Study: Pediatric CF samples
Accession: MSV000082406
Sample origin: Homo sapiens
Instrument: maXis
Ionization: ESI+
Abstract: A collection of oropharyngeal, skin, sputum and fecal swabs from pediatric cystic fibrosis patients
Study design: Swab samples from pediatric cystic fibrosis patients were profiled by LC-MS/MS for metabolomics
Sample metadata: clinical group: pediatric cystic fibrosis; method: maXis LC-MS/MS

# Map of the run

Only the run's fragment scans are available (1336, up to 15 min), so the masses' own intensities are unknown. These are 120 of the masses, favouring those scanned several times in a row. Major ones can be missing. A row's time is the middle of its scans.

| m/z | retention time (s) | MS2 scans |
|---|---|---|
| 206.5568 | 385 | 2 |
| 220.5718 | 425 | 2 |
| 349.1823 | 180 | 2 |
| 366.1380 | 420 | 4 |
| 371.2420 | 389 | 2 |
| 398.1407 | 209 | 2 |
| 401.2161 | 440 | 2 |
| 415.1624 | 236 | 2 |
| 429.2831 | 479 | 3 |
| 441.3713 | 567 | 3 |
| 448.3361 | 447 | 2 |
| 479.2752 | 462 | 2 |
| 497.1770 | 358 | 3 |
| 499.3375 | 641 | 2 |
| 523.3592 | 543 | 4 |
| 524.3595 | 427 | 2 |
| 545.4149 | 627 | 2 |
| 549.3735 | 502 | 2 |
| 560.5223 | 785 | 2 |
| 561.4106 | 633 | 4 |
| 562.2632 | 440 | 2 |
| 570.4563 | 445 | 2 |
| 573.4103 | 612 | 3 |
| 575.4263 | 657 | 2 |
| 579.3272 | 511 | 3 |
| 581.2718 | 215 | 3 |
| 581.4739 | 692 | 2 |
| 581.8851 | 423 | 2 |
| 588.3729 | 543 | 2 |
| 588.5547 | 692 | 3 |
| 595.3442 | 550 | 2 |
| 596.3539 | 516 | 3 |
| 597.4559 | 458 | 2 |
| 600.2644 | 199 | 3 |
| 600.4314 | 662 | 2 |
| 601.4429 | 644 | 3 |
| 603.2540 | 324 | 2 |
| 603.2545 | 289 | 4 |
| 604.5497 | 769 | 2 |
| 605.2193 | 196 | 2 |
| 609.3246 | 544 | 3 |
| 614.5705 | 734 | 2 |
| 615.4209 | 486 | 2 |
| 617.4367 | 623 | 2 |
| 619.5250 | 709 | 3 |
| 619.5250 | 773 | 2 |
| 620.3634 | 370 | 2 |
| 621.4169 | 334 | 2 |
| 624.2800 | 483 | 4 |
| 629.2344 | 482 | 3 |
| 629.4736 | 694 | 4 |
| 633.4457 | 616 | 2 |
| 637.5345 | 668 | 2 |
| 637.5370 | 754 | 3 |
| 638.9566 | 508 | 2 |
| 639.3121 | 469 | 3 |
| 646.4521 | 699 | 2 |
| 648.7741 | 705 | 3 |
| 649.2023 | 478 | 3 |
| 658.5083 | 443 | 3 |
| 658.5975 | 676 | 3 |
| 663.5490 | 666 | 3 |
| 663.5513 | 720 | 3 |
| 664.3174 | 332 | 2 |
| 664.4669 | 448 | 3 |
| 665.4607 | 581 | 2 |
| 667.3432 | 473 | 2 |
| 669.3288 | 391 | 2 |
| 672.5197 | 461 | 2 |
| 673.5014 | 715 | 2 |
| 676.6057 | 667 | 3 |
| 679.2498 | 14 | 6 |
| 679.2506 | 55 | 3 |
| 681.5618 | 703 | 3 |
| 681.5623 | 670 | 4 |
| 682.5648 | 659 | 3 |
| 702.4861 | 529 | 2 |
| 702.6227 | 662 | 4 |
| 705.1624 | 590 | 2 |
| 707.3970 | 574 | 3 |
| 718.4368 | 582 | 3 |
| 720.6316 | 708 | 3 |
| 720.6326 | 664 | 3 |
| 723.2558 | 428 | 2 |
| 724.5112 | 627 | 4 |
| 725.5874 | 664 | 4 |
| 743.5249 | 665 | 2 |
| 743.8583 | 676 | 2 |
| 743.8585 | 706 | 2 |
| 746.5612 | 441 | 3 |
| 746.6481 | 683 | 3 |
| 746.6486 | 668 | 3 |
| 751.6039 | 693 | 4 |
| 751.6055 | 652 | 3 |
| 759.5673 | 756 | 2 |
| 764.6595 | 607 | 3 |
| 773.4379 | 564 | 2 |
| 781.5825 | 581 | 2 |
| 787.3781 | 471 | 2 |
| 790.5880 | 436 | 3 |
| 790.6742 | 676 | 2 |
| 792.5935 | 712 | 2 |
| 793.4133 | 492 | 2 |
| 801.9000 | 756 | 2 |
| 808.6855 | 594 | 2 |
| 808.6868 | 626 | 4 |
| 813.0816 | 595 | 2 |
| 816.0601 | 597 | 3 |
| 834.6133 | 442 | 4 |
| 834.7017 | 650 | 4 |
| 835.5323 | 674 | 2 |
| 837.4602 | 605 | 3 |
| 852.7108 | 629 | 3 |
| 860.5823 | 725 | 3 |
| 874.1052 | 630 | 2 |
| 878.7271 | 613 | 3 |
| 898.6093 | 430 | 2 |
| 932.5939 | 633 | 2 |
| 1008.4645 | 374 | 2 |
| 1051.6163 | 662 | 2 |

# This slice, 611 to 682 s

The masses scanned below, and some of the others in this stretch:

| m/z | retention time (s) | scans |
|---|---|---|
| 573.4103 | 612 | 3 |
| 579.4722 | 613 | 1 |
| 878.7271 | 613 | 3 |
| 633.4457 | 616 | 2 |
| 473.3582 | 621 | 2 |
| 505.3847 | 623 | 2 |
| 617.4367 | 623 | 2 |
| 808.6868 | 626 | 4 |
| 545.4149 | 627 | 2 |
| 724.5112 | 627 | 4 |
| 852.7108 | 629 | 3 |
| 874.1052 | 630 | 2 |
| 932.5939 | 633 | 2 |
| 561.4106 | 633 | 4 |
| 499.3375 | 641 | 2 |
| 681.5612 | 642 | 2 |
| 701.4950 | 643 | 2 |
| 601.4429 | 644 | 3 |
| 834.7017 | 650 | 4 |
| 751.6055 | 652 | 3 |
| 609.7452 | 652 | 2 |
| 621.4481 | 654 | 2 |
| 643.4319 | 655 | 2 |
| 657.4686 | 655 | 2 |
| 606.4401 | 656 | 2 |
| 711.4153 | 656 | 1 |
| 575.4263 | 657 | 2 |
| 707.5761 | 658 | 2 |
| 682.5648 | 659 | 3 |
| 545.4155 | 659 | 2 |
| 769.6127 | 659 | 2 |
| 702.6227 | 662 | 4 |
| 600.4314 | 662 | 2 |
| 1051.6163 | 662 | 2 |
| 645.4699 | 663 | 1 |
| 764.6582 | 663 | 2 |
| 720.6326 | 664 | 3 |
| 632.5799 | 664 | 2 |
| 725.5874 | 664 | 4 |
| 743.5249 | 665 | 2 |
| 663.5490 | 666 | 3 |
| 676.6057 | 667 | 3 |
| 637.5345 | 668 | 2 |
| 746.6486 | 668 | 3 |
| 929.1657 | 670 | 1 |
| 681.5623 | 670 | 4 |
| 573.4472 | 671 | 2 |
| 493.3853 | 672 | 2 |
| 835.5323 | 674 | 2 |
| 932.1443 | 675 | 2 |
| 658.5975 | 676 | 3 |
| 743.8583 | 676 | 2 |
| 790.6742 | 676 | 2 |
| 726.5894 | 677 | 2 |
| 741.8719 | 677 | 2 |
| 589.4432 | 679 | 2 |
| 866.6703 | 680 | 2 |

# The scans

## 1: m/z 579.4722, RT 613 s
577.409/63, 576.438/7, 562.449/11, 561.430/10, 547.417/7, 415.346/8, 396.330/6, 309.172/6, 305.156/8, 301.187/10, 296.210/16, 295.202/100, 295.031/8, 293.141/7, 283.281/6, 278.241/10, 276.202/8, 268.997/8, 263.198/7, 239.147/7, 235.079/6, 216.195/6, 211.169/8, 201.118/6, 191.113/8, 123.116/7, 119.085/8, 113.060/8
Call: By mass alone: 123.116 C9H15+, 119.085 C9H11+, 113.060 C6H9O2+.

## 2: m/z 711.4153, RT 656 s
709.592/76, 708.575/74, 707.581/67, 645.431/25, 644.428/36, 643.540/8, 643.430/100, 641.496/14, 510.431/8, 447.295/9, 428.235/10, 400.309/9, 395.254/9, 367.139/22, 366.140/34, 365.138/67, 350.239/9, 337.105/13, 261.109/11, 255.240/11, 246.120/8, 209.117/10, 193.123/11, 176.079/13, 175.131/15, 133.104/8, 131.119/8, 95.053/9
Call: No confident match or formula.

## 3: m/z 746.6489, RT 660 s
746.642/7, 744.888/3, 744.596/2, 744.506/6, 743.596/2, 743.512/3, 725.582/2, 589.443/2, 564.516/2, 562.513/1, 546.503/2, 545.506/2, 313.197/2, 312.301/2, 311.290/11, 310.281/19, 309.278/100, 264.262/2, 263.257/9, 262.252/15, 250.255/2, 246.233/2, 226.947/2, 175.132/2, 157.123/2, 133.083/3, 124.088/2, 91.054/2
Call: Ion formula probably C43H88NO8+. Another ion of the same compound would help confirm this. (p = 0.53).
Peak formulas, by exact mass: 746.642 C43H88NO8+ (precursor); 309.278 C20H37O2+; 262.252 C18H32N+

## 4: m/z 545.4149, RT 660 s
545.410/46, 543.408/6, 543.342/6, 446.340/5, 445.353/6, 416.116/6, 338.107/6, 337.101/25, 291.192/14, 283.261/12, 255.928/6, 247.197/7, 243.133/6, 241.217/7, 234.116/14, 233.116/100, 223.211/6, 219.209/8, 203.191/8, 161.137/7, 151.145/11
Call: Ion C32H58NaO5+, likely [M+Na]+ of C32H58O5; structure open. This scan alone may not settle the call. (p = 0.76).
Peak formulas, by exact mass: 545.410 C32H58NaO5+ (precursor); 291.192 C16H28NaO3+; 283.261 C18H35O2+; 233.116 C14H17O3+; 219.209 C16H27+

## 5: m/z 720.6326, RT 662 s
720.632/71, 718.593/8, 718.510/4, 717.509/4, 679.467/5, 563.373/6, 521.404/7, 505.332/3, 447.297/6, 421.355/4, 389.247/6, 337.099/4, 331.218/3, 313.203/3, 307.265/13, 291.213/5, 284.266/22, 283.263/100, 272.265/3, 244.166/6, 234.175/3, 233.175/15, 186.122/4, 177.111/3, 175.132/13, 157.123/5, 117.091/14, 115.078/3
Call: [M+NH4]+ of C41H82O8; a weak lead is CCCCCCCCCCCCCCCC(=O)OCCOCCOCCOCCOCCOCCOCCCCCCCCCCCCC or something close to it. This scan alone may not settle the call. (p = 0.59).
Peak formulas, by exact mass: 720.632 C41H86NO8+ (precursor); 521.404 C28H57O8+; 283.263 C18H35O2+; 233.175 C12H25O4+; 175.132 C9H19O3+; 117.091 C6H13O2+

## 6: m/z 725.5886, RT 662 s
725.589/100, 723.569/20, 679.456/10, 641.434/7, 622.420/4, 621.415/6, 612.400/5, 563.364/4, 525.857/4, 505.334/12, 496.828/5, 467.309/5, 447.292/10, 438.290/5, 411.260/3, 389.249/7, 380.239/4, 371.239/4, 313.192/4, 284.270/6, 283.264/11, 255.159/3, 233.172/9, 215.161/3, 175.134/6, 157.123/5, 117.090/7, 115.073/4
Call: Comes out with scan 5, and together they fit one molecule, C41H82O8, as [M+NH4]+ there and [M+Na]+ here. So this ion is probably C41H82NaO8+.

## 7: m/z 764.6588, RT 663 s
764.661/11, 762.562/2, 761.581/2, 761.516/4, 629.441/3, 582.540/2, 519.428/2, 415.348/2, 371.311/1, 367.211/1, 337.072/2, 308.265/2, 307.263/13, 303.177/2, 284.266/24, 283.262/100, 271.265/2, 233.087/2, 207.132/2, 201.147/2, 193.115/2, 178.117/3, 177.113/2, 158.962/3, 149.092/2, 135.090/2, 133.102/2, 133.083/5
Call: Ion formula probably C43H90NO9+. This scan alone may not settle the call. (p = 0.70).
Possible structures for C43H86O9 [M+NH4]+ (probability): CCCCCCCCCCCCCCCC(=O)OCCOCCOCCOCCOCCOCCOCCOCCCCCCCCCCCCC 0.34; not listed 0.66
Peak formulas, by exact mass: 764.661 C43H90NO9+ (precursor); 307.263 C20H35O2+; 283.262 C18H35O2+

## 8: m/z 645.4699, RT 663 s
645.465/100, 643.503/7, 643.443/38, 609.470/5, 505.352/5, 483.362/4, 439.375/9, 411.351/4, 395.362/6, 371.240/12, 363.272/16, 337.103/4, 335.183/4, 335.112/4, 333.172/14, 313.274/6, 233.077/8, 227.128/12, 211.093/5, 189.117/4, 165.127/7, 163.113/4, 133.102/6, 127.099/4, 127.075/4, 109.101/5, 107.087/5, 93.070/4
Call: By mass alone: 165.127 C11H17O+, 127.075 C7H11O2+, 109.101 C8H13+, 93.070 C7H9+.

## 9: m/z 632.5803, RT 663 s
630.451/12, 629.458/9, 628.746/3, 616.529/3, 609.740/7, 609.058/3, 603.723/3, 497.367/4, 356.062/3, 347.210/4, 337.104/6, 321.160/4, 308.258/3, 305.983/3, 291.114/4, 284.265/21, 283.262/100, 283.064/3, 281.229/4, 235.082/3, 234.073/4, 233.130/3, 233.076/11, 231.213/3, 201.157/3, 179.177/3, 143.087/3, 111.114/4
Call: [M+NH4]+ of C37H74O6; a weak lead is CCCCCCCCCCCCCCCC(=O)OCCOCCOCCOCCOCCCCCCCCCCCCC or something close to it. (p = 0.51). Likely class: Fatty Acyls. This scan alone may not settle the call.
Possible structures for C37H74O6 [M+NH4]+ (probability): CCCCCCCCCCCCCCCC(=O)OCCOCCOCCOCCOCCCCCCCCCCCCC 0.36; not listed 0.64
Peak formulas, by exact mass: 283.262 C18H35O2+

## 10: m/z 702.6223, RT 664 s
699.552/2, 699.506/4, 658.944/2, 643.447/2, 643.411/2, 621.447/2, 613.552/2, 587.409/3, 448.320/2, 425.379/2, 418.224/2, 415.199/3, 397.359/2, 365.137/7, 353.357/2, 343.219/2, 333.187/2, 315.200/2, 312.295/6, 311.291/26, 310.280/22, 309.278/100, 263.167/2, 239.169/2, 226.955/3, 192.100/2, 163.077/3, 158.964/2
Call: Ion formula probably C41H84NO7+. (p = 0.55).
Peak formulas, by exact mass: 309.278 C20H37O2+

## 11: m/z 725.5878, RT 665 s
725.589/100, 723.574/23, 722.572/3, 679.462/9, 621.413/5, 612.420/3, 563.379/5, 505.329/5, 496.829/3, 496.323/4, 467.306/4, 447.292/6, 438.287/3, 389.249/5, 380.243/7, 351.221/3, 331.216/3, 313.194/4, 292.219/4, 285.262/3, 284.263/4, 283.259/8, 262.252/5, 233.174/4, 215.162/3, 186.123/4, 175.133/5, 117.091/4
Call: Elutes with scan 5, and together they fit one molecule, C41H82O8, as [M+NH4]+ there and [M+Na]+ here. That would make the ion C41H82NaO8+.

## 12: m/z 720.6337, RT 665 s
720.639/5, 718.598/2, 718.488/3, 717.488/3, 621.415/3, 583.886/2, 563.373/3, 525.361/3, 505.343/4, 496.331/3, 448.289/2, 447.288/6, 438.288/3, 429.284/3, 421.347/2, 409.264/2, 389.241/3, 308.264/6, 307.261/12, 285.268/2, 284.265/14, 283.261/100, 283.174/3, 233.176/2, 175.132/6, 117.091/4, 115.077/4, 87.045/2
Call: [M+NH4]+ of C41H82O8; a weak lead is CCCCCCCCCCCCCCCC(=O)OCCOCCOCCOCCOCCOCCOCCCCCCCCCCCCC or something close to it. (p = 0.61).
Peak formulas, by exact mass: 720.639 C41H86NO8+ (precursor); 307.261 C20H35O2+; 283.261 C18H35O2+; 175.132 C9H19O3+

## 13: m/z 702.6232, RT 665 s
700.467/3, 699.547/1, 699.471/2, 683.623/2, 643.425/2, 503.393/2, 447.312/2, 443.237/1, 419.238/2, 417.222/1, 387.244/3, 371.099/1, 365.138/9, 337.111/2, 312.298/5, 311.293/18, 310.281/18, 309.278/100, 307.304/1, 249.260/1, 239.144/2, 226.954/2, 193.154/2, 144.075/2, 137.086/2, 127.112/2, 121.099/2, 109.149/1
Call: Ion formula probably C41H84NO7+. (p = 0.55).
Peak formulas, by exact mass: 311.293 C20H39O2+; 309.278 C20H37O2+

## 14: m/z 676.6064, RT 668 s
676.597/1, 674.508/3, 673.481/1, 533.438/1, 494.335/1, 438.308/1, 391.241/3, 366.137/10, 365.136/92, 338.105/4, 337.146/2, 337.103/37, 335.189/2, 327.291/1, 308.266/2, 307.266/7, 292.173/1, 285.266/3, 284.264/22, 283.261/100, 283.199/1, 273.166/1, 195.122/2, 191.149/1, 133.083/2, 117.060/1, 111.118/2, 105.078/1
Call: [M+NH4]+ of C39H78O7; probably CCCCCCCCCCCCCCCC(=O)OCCOCCOCCOCCOCCOCCCCCCCCCCCCC or a near isomer.

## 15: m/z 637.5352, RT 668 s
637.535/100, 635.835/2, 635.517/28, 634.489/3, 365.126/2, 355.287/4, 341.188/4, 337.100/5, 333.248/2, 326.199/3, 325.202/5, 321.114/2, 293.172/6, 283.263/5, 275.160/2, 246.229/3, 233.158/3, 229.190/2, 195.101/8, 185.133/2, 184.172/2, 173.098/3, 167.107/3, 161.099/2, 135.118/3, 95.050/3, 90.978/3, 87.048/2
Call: Comes out with scan 9, and the two masses fit one molecule, C37H74O6, as [M+NH4]+ there and [M+Na]+ here. From this scan alone: Ion formula probably C39H73O6+. This scan alone may not settle the call.

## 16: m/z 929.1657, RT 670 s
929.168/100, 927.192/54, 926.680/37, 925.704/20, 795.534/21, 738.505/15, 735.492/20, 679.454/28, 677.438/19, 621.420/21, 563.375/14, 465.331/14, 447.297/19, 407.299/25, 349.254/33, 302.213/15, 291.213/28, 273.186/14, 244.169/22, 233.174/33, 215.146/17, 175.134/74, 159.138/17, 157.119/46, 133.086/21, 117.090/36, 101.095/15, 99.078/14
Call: By mass alone: 159.138 C9H19O2+, 133.086 C6H13O3+. Possible markers: 133.086 (polyethylene glycol unit).

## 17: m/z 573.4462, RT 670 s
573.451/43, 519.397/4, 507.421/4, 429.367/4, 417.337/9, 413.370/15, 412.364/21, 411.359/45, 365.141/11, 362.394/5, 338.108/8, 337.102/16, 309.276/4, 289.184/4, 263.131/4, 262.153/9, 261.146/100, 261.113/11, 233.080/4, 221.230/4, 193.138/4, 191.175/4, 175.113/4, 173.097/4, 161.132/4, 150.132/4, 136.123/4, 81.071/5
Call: Ion formula probably C36H61O5+. This scan alone may not settle the call.

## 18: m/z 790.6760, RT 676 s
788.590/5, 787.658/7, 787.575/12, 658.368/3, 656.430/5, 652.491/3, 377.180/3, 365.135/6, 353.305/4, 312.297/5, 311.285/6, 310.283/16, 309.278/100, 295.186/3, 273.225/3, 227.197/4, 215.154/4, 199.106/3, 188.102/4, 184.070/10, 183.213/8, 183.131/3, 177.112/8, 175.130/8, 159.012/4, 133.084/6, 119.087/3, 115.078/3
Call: Ion formula probably C45H92NO9+. This scan alone may not settle the call. (p = 0.71).
Peak formulas, by exact mass: 309.278 C20H37O2+

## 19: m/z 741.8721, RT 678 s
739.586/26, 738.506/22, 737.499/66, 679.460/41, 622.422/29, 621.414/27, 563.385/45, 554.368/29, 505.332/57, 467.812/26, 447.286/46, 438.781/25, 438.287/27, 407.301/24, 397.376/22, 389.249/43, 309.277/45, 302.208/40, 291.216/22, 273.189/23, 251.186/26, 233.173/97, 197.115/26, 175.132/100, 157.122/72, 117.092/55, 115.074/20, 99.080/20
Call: By mass alone: 157.122 C9H17O2+, 99.080 C6H11O+.

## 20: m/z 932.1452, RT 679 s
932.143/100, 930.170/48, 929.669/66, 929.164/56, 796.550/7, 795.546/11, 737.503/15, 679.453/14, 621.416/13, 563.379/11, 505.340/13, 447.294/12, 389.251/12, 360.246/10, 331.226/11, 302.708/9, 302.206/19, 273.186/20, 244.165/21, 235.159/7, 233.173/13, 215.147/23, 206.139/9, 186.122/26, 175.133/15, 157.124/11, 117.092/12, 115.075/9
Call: By mass alone: 115.075 C6H11O2+.

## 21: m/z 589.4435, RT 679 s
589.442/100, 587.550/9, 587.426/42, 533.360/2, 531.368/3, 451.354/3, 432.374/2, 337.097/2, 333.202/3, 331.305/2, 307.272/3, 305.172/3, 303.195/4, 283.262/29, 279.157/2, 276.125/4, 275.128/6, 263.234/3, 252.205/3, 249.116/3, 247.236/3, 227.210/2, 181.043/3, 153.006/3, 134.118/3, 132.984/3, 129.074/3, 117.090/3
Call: Ion formula probably C36H61O6+. This scan alone may not settle the call.

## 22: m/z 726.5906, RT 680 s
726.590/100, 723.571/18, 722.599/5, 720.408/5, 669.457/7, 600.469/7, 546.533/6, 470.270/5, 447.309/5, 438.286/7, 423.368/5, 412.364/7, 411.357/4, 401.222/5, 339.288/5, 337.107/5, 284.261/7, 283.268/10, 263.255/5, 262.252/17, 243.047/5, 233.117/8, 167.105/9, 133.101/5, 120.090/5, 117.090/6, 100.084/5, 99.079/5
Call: By mass alone: 133.101 C10H13+.

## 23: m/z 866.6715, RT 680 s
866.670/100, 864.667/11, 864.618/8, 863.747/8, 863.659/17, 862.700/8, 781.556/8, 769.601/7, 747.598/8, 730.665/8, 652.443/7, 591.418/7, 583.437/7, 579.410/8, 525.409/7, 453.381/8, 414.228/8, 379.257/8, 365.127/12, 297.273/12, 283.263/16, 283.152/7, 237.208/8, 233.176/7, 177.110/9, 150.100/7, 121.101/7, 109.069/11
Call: Ion formula probably C48H93NNaO10+. Another ion of the same compound would help confirm this.

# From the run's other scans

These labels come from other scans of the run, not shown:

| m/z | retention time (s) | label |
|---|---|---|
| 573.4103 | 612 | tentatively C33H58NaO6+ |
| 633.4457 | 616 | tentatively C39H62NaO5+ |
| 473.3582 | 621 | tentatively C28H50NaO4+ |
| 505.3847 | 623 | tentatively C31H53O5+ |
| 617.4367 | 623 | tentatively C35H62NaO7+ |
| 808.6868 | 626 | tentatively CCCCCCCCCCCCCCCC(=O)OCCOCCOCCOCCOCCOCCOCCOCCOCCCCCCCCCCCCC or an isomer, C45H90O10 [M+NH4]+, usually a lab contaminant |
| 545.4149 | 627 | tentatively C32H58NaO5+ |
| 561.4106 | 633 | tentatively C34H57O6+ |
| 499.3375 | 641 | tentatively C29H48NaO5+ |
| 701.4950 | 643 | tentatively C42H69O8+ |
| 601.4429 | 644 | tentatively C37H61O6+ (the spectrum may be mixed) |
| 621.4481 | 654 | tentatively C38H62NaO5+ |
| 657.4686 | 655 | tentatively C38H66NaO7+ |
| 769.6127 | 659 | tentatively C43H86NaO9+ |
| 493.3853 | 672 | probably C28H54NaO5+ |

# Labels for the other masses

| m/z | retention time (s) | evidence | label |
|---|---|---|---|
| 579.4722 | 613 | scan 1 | unassigned |
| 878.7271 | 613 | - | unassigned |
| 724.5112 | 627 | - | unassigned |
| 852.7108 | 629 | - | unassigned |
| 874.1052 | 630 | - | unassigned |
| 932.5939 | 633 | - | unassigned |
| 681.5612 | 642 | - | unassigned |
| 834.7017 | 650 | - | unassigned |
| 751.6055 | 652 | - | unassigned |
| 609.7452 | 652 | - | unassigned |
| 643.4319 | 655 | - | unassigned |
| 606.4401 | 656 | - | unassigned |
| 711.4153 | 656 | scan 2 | unassigned |
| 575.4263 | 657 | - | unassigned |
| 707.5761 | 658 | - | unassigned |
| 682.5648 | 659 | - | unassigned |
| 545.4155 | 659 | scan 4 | probably C32H58O5 [M+Na]+ |
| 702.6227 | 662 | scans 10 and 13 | tentatively C41H84NO7+ |
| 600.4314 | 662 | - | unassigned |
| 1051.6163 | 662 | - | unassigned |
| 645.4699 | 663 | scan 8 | unassigned |
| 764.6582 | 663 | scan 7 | tentatively C43H90NO9+ |
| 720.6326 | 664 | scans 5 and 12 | tentatively CCCCCCCCCCCCCCCC(=O)OCCOCCOCCOCCOCCOCCOCCCCCCCCCCCCC or an isomer, C41H82O8 [M+NH4]+, usually a lab contaminant |
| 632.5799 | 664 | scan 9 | tentatively CCCCCCCCCCCCCCCC(=O)OCCOCCOCCOCCOCCCCCCCCCCCCC or an isomer, C37H74O6 [M+NH4]+, usually a lab contaminant |
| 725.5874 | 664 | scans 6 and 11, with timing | probably [M+Na]+ of the molecule that gives 720.6326 (C41H82O8), usually a lab contaminant |
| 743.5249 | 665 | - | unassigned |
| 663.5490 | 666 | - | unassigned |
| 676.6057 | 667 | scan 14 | likely CCCCCCCCCCCCCCCC(=O)OCCOCCOCCOCCOCCOCCCCCCCCCCCCC or an isomer, C39H78O7 [M+NH4]+, usually a lab contaminant |
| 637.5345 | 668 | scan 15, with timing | tentatively C39H73O6+, though it may just be [M+Na]+ of the molecule that gives 632.5799 (C37H74O6), usually a lab contaminant |
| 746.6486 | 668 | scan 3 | tentatively C43H88NO8+ |
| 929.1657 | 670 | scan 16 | unassigned |
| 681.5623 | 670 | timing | probably [M+Na]+ of the molecule that gives 676.6057 (C39H78O7), usually a lab contaminant |
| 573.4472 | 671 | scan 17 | tentatively C36H61O5+ |
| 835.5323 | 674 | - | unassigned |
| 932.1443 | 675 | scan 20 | unassigned |
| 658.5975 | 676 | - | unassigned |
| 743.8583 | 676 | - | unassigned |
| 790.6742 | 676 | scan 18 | tentatively C45H92NO9+ |
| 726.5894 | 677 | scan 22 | unassigned |
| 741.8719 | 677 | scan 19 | unassigned |
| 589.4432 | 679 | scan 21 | tentatively C36H61O6+ |
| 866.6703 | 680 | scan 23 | tentatively C48H93NNaO10+ |

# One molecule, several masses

- At 664 s, 2 masses probably come from one molecule, tentatively CCCCCCCCCCCCCCCC(=O)OCCOCCOCCOCCOCCOCCOCCCCCCCCCCCCC or an isomer (C41H82O8), usually a lab contaminant: 720.6326 [M+NH4]+ and 725.5874 [M+Na]+.
- At 667 s, 2 masses probably come from one molecule, likely CCCCCCCCCCCCCCCC(=O)OCCOCCOCCOCCOCCOCCCCCCCCCCCCC or an isomer (C39H78O7), usually a lab contaminant: 676.6057 [M+NH4]+ and 681.5623 [M+Na]+.